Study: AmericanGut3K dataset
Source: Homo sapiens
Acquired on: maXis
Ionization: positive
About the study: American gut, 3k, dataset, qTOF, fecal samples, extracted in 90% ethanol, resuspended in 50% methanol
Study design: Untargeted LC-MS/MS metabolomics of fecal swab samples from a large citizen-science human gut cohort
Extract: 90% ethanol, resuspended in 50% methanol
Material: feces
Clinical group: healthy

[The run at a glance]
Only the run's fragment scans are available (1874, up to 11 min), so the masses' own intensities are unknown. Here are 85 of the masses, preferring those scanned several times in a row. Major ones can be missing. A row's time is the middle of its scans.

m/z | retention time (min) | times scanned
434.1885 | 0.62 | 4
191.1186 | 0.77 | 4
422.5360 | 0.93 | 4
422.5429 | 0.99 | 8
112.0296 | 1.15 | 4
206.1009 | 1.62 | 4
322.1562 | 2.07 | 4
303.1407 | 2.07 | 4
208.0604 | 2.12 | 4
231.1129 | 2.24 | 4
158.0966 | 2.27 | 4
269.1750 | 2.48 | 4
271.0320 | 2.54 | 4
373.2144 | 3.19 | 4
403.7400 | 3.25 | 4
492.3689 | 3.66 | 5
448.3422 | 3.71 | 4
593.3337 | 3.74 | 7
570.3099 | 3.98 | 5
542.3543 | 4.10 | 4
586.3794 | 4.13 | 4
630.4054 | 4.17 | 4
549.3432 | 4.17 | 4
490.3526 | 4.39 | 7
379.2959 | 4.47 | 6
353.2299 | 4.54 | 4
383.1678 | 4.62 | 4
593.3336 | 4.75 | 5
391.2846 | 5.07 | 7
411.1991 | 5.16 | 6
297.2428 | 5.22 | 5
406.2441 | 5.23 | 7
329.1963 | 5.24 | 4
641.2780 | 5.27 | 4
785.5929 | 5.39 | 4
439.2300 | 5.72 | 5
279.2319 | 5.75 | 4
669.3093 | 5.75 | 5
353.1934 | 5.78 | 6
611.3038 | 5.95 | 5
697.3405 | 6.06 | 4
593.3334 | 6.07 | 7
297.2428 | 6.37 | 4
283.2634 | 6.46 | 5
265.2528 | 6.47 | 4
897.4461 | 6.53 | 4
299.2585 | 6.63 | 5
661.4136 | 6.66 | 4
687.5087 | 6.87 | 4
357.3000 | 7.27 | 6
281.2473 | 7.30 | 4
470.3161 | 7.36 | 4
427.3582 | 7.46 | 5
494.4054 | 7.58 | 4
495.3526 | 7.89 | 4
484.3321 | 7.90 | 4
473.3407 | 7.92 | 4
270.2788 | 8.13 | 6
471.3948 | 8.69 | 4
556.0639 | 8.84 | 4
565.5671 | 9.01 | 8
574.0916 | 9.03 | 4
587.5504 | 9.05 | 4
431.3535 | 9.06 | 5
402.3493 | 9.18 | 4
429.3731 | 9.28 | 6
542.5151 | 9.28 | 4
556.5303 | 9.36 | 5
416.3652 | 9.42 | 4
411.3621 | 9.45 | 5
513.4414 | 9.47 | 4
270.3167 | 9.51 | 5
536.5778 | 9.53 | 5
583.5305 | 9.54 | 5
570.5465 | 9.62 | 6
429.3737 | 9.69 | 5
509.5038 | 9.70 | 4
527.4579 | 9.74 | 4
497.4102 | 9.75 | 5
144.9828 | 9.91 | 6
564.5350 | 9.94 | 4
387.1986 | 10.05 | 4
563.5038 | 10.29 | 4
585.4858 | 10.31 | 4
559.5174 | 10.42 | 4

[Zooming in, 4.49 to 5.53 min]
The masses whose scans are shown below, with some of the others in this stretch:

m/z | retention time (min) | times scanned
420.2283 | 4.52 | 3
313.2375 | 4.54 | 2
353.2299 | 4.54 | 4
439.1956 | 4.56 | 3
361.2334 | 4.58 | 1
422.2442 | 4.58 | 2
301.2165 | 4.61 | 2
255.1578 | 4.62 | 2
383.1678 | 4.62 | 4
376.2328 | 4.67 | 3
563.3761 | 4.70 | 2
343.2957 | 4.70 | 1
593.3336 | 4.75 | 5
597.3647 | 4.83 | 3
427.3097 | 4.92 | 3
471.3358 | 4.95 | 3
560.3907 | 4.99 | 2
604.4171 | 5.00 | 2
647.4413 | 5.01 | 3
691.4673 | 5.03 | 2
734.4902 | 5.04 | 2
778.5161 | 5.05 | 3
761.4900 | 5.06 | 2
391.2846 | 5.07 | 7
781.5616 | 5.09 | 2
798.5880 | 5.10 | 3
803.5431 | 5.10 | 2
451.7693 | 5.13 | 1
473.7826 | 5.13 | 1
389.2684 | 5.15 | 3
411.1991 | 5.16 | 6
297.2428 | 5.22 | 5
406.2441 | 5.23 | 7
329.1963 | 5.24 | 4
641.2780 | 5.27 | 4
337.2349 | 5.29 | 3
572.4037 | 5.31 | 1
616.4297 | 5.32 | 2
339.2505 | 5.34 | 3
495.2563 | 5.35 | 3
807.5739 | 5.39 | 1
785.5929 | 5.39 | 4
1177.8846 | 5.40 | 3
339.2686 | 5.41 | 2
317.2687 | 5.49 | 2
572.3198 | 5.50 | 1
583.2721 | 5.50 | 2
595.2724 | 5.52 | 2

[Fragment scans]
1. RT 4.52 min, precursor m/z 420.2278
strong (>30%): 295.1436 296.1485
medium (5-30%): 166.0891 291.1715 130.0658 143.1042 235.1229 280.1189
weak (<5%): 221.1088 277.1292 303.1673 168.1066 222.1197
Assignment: Likely formula C25H29N3O3 ([M+H]+, ion C25H30N3O3+). A better scan would help confirm this. (p = 0.76).
Peak formulas, by exact mass: 295.1436 C18H19N2O2+ loss of C7H11NO | 291.1715 C16H23N2O3+ loss of C9H7N | 235.1229 C16H15N2+ loss of C9H15NO3 | 130.0658 C9H8N+

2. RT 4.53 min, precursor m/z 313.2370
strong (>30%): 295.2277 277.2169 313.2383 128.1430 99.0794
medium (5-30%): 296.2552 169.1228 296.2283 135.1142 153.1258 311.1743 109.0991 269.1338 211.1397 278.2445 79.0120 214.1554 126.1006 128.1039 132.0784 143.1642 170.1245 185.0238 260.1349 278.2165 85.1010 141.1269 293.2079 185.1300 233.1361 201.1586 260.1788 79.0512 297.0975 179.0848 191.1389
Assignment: Likely formula C18H32O4 ([M+H]+, ion C18H33O4+).

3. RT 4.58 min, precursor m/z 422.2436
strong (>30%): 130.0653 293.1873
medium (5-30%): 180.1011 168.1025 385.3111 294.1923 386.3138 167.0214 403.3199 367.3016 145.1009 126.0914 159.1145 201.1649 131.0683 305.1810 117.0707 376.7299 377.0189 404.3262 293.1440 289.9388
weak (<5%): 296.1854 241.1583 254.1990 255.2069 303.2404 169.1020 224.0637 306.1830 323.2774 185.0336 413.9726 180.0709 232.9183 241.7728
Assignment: Likely formula C25H31N3O3 ([M+H]+, ion C25H32N3O3+). (p = 0.91).
Peak formulas, by exact mass: 241.1583 C17H21O+ loss of C8H11N3O2 | 201.1649 C15H21+ | 180.1011 C10H14NO2+ | 169.1020 C13H13+ | 168.1025 C9H14NO2+ | 145.1009 C11H13+ | 130.0653 C9H8N+ | 126.0914 C7H12NO+ | 117.0707 C9H9+

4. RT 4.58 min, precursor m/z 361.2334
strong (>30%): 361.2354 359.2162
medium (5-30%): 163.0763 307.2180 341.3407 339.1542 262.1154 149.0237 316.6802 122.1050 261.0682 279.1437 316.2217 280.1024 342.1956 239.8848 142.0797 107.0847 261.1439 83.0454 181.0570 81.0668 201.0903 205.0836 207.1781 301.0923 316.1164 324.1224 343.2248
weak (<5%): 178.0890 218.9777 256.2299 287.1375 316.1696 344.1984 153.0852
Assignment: Tentative composition C20H34NaO4+. A better scan would help confirm this.

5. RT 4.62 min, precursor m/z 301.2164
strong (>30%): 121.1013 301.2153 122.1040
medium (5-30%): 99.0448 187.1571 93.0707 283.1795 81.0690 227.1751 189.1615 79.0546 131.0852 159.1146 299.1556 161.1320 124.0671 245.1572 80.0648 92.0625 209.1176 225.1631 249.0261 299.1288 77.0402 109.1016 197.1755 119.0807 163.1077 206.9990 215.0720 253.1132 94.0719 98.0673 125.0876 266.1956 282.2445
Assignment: Composition C20H29O2+; not identified further. (p = 0.99).
Peak formulas, by exact mass: 301.2153 precursor | 225.1631 C17H21+ loss of C3H8O2 | 161.1320 C12H17+ loss of C8H12O2 | 131.0852 C10H11+ loss of C10H18O2 | 121.1013 C9H13+ loss of C11H16O2 | 109.1016 C8H13+ loss of C12H16O2 | 99.0448 C5H7O2+ | 93.0707 C7H9+ | 81.0690 C6H9+ | 79.0546 C6H7+
Chance of each structure for C20H28O2 [M+H]+: 4-oxoretinol, CC(C=CC1=C(C)C(=O)CCC1(C)C)=CC=CC(C)=CCO 0.12 | COC(=O)C=C(C)C=CC=C(C)C=CC1=C(C)CCCC1C 0.06 | CC(C=CC1CC1C=CC1=C(C)CCCC1(C)C)=CC(=O)O 0.03 | none of these 0.79

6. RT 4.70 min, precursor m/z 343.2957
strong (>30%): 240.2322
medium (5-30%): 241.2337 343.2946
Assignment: Composition C19H39N2O3+; not identified further. (p = 1.00).
Peak formulas, by exact mass: 343.2946 precursor | 240.2322 C15H30NO+ loss of C4H9NO2

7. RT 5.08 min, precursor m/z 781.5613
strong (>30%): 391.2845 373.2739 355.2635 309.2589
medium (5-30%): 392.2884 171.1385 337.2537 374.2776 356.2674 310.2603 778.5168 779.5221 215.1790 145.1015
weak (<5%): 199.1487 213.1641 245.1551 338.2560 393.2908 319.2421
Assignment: Composition C48H77O8+; not identified further. (p = 1.00).
Peak formulas, by exact mass: 391.2845 C24H39O4+ | 373.2739 C24H37O3+ | 355.2635 C24H35O2+ | 337.2537 C24H33O+ | 309.2589 C23H33+ | 215.1790 C16H23+ | 199.1487 C15H19+ | 171.1385 C10H19O2+ | 145.1015 C11H13+

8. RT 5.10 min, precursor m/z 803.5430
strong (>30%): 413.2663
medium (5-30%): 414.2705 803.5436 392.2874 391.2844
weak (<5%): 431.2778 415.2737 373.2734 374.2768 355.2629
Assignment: Composition C48H76NaO8+; not identified further. (p = 1.00).
Peak formulas, by exact mass: 803.5436 precursor | 431.2778 C24H40NaO5+ | 413.2663 C24H38NaO4+ | 391.2844 C24H39O4+

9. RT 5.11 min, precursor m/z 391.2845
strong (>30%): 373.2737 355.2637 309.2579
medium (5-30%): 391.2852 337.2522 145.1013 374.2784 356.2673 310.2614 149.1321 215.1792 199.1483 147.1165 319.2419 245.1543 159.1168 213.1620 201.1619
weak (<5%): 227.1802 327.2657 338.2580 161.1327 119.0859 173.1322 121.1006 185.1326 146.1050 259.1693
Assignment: Putatively 12-Ketolithocholic acid (C24H38O4, [M+H]+): C12CC(=O)C3(C)C(C(C)CCC(=O)O)CCC3C1CCC1CC(O)CCC12C Isomers are not excluded.
Peak formulas, by exact mass: 391.2852 precursor | 373.2737 C24H37O3+ loss of H2O | 355.2637 C24H35O2+ loss of 2 H2O | 337.2522 C24H33O+ loss of 3 H2O | 319.2419 C24H31+ | 309.2579 C23H33+ | 259.1693 C17H23O2+ loss of C7H16O2 | 245.1543 C16H21O2+ loss of C8H18O2 | 227.1802 C17H23+ loss of C7H16O4 | 215.1792 C16H23+ loss of C8H16O4 | 199.1483 C15H19+ loss of C9H20O4 | 161.1327 C12H17+ | 149.1321 C11H17+ | 145.1013 C11H13+

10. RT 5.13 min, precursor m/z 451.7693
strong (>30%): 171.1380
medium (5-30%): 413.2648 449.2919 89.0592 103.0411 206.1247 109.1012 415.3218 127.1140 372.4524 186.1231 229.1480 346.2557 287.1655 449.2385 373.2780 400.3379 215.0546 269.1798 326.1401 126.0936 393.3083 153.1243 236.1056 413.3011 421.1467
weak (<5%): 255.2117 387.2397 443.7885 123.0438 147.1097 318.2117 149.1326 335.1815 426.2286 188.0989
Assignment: Low-mass fragments fit 171.1380 C10H19O2+, 109.1012 C8H13+.

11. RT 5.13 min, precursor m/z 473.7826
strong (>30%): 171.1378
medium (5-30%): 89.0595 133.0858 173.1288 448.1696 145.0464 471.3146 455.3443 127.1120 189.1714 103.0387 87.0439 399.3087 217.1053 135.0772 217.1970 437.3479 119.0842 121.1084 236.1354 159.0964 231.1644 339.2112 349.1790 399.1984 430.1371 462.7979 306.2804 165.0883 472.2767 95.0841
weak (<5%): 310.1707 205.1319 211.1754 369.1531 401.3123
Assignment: Low-mass fragments fit 173.1288 C8H17N2O2+, 171.1378 C10H19O2+, 133.0858 C6H13O3+, 127.1120 C8H15O+, 103.0387 C4H7O3+, 89.0595 C4H9O2+, 87.0439 C4H7O2+.

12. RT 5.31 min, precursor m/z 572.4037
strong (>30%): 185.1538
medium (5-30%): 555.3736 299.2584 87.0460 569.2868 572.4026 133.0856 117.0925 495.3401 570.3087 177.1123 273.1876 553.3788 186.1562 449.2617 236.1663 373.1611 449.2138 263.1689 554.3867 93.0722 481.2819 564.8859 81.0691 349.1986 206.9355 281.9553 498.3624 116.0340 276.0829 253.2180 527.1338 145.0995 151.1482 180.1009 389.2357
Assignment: Low-mass fragments fit 151.1482 C11H19+, 133.0856 C6H13O3+, 116.0340 C4H6NO3+. Often a marker: 133.0856 (polyethylene glycol unit); isomers are possible.

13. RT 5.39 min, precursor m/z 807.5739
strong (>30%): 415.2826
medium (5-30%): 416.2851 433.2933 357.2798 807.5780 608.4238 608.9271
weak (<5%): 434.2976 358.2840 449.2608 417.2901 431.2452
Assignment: Composition C48H80NaO8+; not identified further. (p = 1.00). Likely class: Steroids and steroid derivatives.
Peak formulas, by exact mass: 807.5780 precursor | 433.2933 C24H42NaO5+ | 415.2826 C24H40NaO4+ | 357.2798 C24H37O2+

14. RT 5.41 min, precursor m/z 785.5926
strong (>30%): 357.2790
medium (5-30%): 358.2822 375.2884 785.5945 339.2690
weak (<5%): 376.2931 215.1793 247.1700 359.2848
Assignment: Composition C48H81O8+; not identified further. (p = 1.00).
Peak formulas, by exact mass: 785.5945 precursor | 357.2790 C24H37O2+ | 339.2690 C24H35O+

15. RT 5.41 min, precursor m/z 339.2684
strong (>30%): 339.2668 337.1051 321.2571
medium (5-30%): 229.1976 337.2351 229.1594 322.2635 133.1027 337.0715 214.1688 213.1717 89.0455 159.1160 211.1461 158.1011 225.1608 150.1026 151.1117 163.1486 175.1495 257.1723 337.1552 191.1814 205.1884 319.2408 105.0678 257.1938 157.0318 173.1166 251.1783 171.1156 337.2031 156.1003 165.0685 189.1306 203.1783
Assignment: Composition C24H35O+; not identified further. A better scan would help confirm this.

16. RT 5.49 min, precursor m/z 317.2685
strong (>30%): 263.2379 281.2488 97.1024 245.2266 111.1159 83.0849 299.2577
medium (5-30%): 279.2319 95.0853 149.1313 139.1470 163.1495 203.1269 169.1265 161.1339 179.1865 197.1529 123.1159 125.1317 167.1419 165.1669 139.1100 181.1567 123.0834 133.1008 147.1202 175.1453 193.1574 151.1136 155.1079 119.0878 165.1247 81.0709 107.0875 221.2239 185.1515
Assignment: Composition C18H37O4+; not identified further. A better scan would help confirm this.

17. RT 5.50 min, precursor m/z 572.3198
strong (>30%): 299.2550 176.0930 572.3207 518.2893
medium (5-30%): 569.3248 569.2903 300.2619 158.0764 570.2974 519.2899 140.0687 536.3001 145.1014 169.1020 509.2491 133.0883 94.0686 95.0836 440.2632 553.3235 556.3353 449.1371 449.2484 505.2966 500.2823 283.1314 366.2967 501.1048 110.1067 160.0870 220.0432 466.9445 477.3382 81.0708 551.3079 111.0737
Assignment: Mass differences fit 2 H2O to 536.3001, 3 H2O to 518.2893. Low-mass fragments fit 160.0870 C9H10N3+, 145.1014 C11H13+.

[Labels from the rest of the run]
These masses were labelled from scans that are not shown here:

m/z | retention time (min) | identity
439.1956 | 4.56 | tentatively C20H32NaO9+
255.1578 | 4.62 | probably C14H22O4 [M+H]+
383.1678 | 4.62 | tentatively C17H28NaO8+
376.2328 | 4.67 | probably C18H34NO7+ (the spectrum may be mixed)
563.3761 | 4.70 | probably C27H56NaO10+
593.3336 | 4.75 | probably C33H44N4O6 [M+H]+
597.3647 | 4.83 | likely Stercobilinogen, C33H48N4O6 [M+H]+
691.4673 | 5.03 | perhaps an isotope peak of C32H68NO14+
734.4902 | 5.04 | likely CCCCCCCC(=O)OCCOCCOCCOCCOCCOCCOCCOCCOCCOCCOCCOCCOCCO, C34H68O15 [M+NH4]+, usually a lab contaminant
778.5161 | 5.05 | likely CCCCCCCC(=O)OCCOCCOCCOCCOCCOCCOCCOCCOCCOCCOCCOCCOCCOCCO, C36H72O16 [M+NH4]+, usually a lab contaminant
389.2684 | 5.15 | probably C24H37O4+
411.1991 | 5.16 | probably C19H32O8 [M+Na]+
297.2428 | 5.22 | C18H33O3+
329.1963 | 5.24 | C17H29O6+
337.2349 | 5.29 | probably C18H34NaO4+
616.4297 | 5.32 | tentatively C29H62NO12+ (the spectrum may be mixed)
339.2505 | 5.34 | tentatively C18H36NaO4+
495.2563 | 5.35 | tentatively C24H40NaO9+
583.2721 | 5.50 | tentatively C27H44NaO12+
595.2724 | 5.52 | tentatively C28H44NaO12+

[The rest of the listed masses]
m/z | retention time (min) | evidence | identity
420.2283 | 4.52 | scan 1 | probably C25H29N3O3 [M+H]+
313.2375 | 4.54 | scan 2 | probably C18H32O4 [M+H]+
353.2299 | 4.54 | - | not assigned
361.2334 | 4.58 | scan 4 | tentatively C20H34NaO4+
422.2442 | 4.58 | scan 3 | probably C25H31N3O3 [M+H]+
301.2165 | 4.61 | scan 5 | C20H29O2+
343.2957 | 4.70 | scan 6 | C19H39N2O3+
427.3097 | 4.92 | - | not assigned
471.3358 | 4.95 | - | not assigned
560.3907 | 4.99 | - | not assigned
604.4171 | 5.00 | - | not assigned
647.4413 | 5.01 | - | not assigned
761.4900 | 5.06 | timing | probably [M+H]+ of the molecule that gives 778.5161 (C36H72O16), usually a lab contaminant
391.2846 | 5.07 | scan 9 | putatively 12-Ketolithocholic acid, C24H38O4 [M+H]+
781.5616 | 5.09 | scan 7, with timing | probably [2M+H]+ of the molecule that gives 391.2846 (putatively 12-Ketolithocholic acid)
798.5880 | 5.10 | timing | probably [2M+NH4]+ of the molecule that gives 391.2846 (putatively 12-Ketolithocholic acid)
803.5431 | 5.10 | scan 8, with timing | probably [2M+Na]+ of the molecule that gives 391.2846 (putatively 12-Ketolithocholic acid)
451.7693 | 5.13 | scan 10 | not assigned
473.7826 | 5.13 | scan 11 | not assigned
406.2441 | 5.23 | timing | probably [M+NH4]+ of the molecule that gives 411.1991 (C19H32O8)
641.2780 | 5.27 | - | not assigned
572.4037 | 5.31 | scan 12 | not assigned
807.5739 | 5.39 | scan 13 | C48H80NaO8+
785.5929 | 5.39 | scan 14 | C48H81O8+
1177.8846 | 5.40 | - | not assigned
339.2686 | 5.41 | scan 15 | probably C24H35O+
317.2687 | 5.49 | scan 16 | probably C18H37O4+
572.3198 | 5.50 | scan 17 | not assigned

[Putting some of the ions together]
- At 5.05 min, 2 masses probably come from one molecule, likely CCCCCCCC(=O)OCCOCCOCCOCCOCCOCCOCCOCCOCCOCCOCCOCCOCCOCCO (C36H72O16), usually a lab contaminant: 778.5161 [M+NH4]+ and 761.4900 [M+H]+.
- At 5.07 min, 4 masses probably come from one molecule, putatively 12-Ketolithocholic acid (C24H38O4): 391.2846 [M+H]+, 781.5616 [2M+H]+, 803.5431 [2M+Na]+ and 798.5880 [2M+NH4]+.
- At 5.16 min, 2 masses probably come from one molecule, C19H32O8: 411.1991 [M+Na]+ and 406.2441 [M+NH4]+.